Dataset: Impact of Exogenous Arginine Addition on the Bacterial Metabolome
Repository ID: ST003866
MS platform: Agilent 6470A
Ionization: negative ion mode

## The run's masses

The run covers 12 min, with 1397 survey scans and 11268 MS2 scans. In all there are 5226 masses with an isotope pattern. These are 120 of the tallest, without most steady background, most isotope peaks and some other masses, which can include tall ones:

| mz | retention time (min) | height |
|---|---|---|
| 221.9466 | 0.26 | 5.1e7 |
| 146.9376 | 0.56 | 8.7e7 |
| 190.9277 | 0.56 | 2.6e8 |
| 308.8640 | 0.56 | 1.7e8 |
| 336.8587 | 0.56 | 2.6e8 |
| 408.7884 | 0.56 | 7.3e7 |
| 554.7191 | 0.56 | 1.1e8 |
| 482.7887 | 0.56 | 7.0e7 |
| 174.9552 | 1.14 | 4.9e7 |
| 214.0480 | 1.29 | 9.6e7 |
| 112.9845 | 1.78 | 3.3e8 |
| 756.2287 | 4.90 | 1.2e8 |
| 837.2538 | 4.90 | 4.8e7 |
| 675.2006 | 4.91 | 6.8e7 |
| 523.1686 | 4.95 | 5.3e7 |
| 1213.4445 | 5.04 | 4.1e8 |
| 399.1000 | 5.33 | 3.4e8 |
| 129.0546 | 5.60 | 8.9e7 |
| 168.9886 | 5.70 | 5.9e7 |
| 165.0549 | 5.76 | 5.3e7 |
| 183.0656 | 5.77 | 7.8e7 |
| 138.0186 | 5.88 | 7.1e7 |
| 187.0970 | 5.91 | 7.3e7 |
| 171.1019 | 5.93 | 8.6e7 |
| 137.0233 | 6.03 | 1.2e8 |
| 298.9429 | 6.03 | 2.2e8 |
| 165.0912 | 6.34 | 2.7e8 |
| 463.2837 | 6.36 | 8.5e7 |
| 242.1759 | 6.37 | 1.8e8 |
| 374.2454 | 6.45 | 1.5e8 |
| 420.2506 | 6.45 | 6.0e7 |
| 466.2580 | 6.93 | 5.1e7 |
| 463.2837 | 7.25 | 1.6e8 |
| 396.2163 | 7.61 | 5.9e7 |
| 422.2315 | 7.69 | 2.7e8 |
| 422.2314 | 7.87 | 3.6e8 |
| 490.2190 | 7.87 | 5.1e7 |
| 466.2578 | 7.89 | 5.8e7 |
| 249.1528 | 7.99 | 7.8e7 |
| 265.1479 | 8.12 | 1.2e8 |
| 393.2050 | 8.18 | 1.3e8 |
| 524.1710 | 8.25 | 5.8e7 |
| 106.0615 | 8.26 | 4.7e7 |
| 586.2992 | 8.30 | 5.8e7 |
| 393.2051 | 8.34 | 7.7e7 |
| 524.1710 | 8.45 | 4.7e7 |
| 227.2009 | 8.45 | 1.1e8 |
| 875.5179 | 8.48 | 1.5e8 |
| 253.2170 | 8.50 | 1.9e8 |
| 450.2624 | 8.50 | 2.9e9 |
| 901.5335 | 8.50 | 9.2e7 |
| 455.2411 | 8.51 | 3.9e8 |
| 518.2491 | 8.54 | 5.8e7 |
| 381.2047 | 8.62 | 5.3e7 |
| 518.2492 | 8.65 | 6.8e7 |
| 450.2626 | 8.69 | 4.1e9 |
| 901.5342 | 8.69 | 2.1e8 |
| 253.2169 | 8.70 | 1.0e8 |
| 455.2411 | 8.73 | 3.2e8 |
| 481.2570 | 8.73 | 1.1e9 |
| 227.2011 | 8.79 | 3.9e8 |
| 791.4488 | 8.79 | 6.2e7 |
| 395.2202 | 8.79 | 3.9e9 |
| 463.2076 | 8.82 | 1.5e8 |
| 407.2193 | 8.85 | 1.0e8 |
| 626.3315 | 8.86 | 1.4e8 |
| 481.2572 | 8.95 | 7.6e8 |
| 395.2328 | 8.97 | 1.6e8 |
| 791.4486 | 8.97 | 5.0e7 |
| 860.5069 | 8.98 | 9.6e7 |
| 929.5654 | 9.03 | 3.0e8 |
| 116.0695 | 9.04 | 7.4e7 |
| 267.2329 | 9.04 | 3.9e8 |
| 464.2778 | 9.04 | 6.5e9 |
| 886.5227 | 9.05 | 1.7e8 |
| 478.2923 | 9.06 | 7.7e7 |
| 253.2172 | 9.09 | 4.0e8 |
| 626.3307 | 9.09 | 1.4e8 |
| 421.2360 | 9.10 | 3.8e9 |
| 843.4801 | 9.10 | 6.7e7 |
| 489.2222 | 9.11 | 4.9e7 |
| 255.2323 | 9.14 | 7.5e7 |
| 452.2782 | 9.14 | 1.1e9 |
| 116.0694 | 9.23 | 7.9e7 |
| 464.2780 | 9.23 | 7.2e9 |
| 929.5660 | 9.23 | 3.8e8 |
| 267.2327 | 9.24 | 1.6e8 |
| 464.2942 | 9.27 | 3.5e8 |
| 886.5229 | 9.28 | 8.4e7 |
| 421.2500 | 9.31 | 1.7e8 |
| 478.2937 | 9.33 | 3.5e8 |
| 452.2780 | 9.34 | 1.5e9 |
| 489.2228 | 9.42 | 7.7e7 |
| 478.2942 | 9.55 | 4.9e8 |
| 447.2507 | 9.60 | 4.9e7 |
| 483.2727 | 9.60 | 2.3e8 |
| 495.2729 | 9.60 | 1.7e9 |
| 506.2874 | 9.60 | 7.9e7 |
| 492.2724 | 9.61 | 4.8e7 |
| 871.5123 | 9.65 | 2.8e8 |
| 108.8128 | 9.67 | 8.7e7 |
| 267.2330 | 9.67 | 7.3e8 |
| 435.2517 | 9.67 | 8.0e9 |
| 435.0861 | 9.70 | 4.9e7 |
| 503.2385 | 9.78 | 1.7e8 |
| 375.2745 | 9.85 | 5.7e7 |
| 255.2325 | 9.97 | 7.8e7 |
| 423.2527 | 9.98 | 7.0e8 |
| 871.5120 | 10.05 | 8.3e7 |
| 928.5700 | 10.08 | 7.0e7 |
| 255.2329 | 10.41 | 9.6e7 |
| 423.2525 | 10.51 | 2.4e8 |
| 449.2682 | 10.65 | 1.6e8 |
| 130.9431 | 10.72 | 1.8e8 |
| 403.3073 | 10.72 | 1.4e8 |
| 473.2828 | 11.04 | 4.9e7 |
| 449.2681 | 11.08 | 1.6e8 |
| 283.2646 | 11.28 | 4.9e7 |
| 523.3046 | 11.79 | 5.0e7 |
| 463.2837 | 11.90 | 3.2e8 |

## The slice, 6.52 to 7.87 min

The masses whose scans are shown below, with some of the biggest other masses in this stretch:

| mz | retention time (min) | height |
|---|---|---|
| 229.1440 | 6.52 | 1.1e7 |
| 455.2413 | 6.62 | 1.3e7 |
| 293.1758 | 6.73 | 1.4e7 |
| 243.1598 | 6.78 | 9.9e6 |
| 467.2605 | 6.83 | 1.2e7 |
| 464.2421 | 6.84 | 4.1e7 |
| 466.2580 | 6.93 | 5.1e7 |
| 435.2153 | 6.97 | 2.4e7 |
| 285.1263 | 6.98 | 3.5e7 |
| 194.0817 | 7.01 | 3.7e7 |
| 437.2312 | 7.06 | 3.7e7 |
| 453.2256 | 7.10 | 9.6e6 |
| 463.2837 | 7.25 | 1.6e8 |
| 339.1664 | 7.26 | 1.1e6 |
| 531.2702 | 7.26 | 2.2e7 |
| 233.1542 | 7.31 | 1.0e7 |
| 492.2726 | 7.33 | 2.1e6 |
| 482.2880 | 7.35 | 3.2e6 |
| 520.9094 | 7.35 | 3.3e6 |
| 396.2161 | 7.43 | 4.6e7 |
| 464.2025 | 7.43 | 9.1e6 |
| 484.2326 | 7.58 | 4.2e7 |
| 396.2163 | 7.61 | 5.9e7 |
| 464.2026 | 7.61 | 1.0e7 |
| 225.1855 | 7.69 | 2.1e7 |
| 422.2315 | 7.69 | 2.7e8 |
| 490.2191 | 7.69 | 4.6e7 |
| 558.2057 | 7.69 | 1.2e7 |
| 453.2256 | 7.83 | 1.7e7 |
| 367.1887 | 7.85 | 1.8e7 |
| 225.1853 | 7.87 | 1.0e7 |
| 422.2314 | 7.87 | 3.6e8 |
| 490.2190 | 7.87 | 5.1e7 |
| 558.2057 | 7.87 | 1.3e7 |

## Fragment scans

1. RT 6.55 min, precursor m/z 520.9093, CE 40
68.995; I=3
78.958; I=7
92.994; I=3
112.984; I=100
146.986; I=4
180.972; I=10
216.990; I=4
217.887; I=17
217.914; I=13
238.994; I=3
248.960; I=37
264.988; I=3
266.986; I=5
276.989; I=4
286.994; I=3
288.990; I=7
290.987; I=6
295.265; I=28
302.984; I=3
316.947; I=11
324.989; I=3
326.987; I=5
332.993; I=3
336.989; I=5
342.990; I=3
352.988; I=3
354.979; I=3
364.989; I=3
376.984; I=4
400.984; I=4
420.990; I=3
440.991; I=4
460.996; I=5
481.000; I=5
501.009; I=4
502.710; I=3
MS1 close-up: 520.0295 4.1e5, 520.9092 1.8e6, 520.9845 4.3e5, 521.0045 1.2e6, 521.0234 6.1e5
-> Likely inorganic or metal-containing ion. This scan alone may not settle the call. Estimated probability 0.78. The spectrum may be mixed.

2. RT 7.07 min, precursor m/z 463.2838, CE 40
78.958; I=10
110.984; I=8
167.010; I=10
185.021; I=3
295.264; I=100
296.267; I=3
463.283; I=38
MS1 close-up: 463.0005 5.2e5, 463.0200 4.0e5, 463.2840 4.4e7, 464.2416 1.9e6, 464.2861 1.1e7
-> Ion C23H44O7P-, likely [M-H]- of C23H45O7P; structure open. Estimated probability 0.94.
Assigned peaks:
- m/z 463.283 C23H44O7P- (precursor)
- m/z 295.264 C19H35O2-
- m/z 167.010 C4H8O5P-
- m/z 110.984 CH4O4P-
- m/z 78.958 O3P-

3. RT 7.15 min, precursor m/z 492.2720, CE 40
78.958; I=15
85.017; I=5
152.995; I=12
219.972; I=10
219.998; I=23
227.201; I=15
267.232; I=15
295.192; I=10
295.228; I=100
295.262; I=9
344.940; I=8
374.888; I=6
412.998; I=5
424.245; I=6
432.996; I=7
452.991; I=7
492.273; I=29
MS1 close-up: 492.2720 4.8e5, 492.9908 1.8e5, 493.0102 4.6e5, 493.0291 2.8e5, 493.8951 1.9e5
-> Lipid PE 18:1 (C23H44NO8P, [M-H]-); chains and positions are not fixed. Estimated probability 0.90.
Assigned peaks:
- m/z 492.273 C23H43NO8P- (precursor)
- m/z 424.245 C19H39NO7P- loss of C4H4O
- m/z 295.262 C19H35O2-
- m/z 295.228 C18H31O3-
- m/z 267.232 C17H31O2-
- m/z 227.201 C14H27O2-
- m/z 152.995 C3H6O5P-
- m/z 78.958 O3P-

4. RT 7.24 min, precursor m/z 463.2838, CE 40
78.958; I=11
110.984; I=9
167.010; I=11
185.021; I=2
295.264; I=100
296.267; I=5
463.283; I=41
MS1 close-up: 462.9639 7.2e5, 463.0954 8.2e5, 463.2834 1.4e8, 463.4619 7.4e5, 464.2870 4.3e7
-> Ion C23H44O7P-, likely [M-H]- of C23H45O7P; structure open. Estimated probability 0.94.
Assigned peaks:
- m/z 463.283 C23H44O7P- (precursor)
- m/z 295.264 C19H35O2-
- m/z 167.010 C4H8O5P-
- m/z 110.984 CH4O4P-
- m/z 78.958 O3P-

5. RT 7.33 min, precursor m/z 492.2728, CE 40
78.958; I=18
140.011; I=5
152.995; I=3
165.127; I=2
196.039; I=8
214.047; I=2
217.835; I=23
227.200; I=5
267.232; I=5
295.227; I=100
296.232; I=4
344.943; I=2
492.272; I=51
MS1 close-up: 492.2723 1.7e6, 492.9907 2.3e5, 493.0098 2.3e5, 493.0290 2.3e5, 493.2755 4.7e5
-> Lipid PE 18:1 (C23H44NO8P, [M-H]-); chains and positions are not fixed. Estimated probability 0.92.
Assigned peaks:
- m/z 492.272 C23H43NO8P- (precursor)
- m/z 295.227 C18H31O3-
- m/z 267.232 C17H31O2-
- m/z 227.200 C14H27O2-
- m/z 140.011 C2H7NO4P-
- m/z 78.958 O3P-

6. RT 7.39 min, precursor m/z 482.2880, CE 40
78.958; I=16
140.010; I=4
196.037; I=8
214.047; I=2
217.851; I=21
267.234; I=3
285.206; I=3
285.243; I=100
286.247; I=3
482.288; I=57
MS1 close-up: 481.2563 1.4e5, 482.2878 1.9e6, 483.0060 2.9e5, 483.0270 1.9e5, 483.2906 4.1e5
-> Best ion formula, uncertain: C22H45NO8P-. Estimated probability 0.90.
Assigned peaks:
- m/z 482.288 C22H45NO8P- (precursor)
- m/z 285.243 C17H33O3-
- m/z 196.037 C5H11NO5P-
- m/z 140.010 C2H7NO4P-
- m/z 78.958 O3P-

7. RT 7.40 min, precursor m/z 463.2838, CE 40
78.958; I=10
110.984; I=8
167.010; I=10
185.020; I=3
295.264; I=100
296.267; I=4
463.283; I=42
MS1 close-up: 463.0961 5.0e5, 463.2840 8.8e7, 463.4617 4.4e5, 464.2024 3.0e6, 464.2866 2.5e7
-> Ion C23H44O7P-, likely [M-H]- of C23H45O7P; structure open. Estimated probability 0.94. Class: Glycerophospholipids.
Assigned peaks:
- m/z 463.283 C23H44O7P- (precursor)
- m/z 295.264 C19H35O2-
- m/z 167.010 C4H8O5P-
- m/z 110.984 CH4O4P-
- m/z 78.958 O3P-

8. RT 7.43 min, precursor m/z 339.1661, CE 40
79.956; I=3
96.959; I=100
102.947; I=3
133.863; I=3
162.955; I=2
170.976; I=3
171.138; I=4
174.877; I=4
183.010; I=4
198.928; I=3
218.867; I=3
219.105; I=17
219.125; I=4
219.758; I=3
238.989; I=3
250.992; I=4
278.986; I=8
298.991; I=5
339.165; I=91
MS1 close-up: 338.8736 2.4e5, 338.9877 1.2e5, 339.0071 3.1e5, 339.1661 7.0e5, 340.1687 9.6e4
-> Ion C15H31O4S2-, likely [M-H]- of C15H32O4S2; structure open. Estimated probability 0.77. The spectrum may be mixed.
Structure candidates for C15H32O4S2 [M-H]-, most likely first:
- 0.19 CCCCCCCCCCCCSCCCOS(=O)(=O)O (in silico)
- 0.81 other
Assigned peaks:
- m/z 339.165 C15H31O4S2- (precursor)
- m/z 219.125 C11H23S2-
- m/z 219.105 C10H19O3S-
- m/z 96.959 HO4S-

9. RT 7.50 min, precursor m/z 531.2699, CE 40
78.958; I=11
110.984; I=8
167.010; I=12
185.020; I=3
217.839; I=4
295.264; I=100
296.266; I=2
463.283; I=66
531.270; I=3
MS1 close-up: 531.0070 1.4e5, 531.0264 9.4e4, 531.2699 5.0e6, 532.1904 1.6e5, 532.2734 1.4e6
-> This mass peaks at the same time as that of scan 2, and together they fit one molecule, C23H45O7P, as [M-H]- there and [M-H+HCOONa]- here. So this ion is probably C24H45NaO9P-.
Assigned peaks:
- m/z 531.270 C24H45NaO9P- (precursor)
- m/z 463.283 C23H44O7P- loss of CHNaO2
- m/z 295.264 C19H35O2-
- m/z 78.958 O3P-

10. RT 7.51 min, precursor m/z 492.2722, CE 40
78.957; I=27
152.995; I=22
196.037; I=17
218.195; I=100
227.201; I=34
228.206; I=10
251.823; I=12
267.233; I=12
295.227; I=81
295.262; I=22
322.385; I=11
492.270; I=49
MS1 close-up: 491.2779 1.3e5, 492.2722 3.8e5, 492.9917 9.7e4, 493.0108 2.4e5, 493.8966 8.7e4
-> Composition C23H43NO8P-; not identified further. Estimated probability 0.99. Class: Glycerophospholipids. The spectrum may be mixed.
Assigned peaks:
- m/z 492.270 C23H43NO8P- (precursor)
- m/z 295.262 C19H35O2-
- m/z 295.227 C18H31O3-
- m/z 267.233 C17H31O2-
- m/z 227.201 C14H27O2-
- m/z 196.037 C5H11NO5P-
- m/z 152.995 C3H6O5P-

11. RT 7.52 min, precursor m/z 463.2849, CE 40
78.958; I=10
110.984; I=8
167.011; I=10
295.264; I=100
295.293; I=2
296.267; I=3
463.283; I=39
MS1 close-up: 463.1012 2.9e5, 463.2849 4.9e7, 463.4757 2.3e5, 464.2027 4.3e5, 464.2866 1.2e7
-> Ion C23H44O7P-, likely [M-H]- of C23H45O7P; structure open. Estimated probability 0.94.
Assigned peaks:
- m/z 463.283 C23H44O7P- (precursor)
- m/z 295.264 C19H35O2-
- m/z 167.011 C4H8O5P-
- m/z 110.984 CH4O4P-
- m/z 78.958 O3P-

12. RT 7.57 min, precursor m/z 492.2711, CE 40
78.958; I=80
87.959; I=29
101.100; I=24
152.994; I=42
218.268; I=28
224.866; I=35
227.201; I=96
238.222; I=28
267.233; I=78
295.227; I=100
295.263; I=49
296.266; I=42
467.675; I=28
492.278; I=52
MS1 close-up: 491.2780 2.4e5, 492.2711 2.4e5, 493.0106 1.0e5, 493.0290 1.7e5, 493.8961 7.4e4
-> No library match. Ranked ion formulas (unconfirmed): C23H43NO8P-, score 0.65. If right, neutral C23H44NO8P, [M-H]-. Assuming C23H43NO8P-: fragments: 295.263 C19H35O2-, 295.227 C18H31O3-, 267.233 C17H31O2-, 227.201 C14H27O2-, 152.994 C3H6O5P-, 78.958 O3P-. The spectrum may be mixed.

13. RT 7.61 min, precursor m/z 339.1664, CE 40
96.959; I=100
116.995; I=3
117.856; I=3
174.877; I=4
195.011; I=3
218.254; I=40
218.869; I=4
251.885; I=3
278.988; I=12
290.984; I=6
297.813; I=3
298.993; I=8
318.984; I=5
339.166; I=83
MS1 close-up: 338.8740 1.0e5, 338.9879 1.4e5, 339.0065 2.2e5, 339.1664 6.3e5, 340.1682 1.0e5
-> Ion C15H31O4S2-, likely [M-H]- of C15H32O4S2; structure open. Estimated probability 0.78.
Structure candidates for C15H32O4S2 [M-H]-, most likely first:
- 0.19 CCCCCCCCCCCCSCCCOS(=O)(=O)O (in silico)
- 0.81 other
Assigned peaks:
- m/z 339.166 C15H31O4S2- (precursor)
- m/z 96.959 HO4S-

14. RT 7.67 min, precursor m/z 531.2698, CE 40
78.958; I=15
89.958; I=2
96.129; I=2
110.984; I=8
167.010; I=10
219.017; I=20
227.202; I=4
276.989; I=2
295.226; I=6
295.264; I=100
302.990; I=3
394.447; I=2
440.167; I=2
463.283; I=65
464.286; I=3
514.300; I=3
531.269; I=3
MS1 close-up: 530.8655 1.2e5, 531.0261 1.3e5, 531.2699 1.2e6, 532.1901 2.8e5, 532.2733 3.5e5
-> This mass peaks at the same time as that of scan 2, and the two masses fit one molecule, C23H45O7P, as [M-H]- there and [M-H+HCOONa]- here. So this ion is probably C24H45NaO9P-.
Assigned peaks:
- m/z 531.269 C24H45NaO9P- (precursor)
- m/z 463.283 C23H44O7P- loss of CHNaO2
- m/z 295.264 C19H35O2-
- m/z 295.226 C18H31O3-
- m/z 78.958 O3P-

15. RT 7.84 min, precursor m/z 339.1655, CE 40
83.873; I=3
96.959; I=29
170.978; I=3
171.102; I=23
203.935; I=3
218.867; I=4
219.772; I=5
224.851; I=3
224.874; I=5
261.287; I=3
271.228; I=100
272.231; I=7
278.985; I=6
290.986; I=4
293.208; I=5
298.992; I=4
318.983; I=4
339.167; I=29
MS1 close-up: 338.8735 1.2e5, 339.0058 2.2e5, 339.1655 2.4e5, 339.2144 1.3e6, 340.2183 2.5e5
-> Best ion formula, uncertain: C15H31O4S2-. This scan alone may not settle the call. The spectrum may be mixed.

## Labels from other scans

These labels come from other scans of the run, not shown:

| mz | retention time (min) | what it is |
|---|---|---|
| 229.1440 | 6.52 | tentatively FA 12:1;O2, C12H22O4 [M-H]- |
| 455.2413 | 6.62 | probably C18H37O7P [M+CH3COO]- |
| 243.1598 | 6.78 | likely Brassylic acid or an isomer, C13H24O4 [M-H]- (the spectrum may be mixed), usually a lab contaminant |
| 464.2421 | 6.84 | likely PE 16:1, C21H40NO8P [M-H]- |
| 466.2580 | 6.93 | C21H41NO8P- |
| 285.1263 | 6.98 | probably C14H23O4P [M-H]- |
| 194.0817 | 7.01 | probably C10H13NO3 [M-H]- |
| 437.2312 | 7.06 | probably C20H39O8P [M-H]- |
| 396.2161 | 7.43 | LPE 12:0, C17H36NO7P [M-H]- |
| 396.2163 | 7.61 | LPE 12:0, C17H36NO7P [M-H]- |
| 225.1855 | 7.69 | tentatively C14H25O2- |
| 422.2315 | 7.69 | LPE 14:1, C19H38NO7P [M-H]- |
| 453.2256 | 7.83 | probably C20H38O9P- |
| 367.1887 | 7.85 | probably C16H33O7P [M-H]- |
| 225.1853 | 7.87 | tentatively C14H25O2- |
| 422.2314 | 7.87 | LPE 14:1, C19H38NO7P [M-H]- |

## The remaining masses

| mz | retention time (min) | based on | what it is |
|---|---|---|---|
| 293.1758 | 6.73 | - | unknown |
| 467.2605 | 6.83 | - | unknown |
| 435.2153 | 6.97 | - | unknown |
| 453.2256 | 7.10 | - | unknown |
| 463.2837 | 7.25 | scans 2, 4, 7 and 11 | probably C23H45O7P [M-H]- |
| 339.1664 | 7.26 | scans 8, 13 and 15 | probably C15H32O4S2 [M-H]- (the spectrum may be mixed) |
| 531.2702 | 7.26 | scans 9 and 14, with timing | probably [M-H+HCOONa]- of the molecule that gives 463.2837 (C23H45O7P) |
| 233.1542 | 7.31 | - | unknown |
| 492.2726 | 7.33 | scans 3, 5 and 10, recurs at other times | PE 18:1, C23H44NO8P [M-H]- (perhaps background, or a peak's tail) |
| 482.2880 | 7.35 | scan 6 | tentatively C22H45NO8P- |
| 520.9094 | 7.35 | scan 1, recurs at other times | probably an inorganic or metal-containing ion (perhaps background, or a peak's tail) |
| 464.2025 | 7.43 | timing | probably [M-H+HCOONa]- of the molecule that gives 396.2161 (LPE 12:0) |
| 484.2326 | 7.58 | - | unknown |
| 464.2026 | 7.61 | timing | probably [M-H+HCOONa]- of the molecule that gives 396.2163 (LPE 12:0) |
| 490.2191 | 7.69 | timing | probably [M-H+HCOONa]- of the molecule that gives 422.2315 (LPE 14:1) |
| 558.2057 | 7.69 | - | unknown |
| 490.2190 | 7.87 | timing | probably [M-H+HCOONa]- of the molecule that gives 422.2314 (LPE 14:1) |
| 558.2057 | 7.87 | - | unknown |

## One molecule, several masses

- At 7.25 min, 2 masses probably come from one molecule, C23H45O7P: 463.2837 [M-H]- and 531.2702 [M-H+HCOONa]-.
- At 7.43 min, 2 masses probably come from one molecule, LPE 12:0 (C17H36NO7P): 396.2161 [M-H]- and 464.2025 [M-H+HCOONa]-.
- At 7.61 min, 2 masses probably come from one molecule, LPE 12:0 (C17H36NO7P): 396.2163 [M-H]- and 464.2026 [M-H+HCOONa]-.
- At 7.69 min, 2 masses probably come from one molecule, LPE 14:1 (C19H38NO7P): 422.2315 [M-H]- and 490.2191 [M-H+HCOONa]-.
- At 7.87 min, 2 masses probably come from one molecule, LPE 14:1 (C19H38NO7P): 422.2314 [M-H]- and 490.2190 [M-H+HCOONa]-.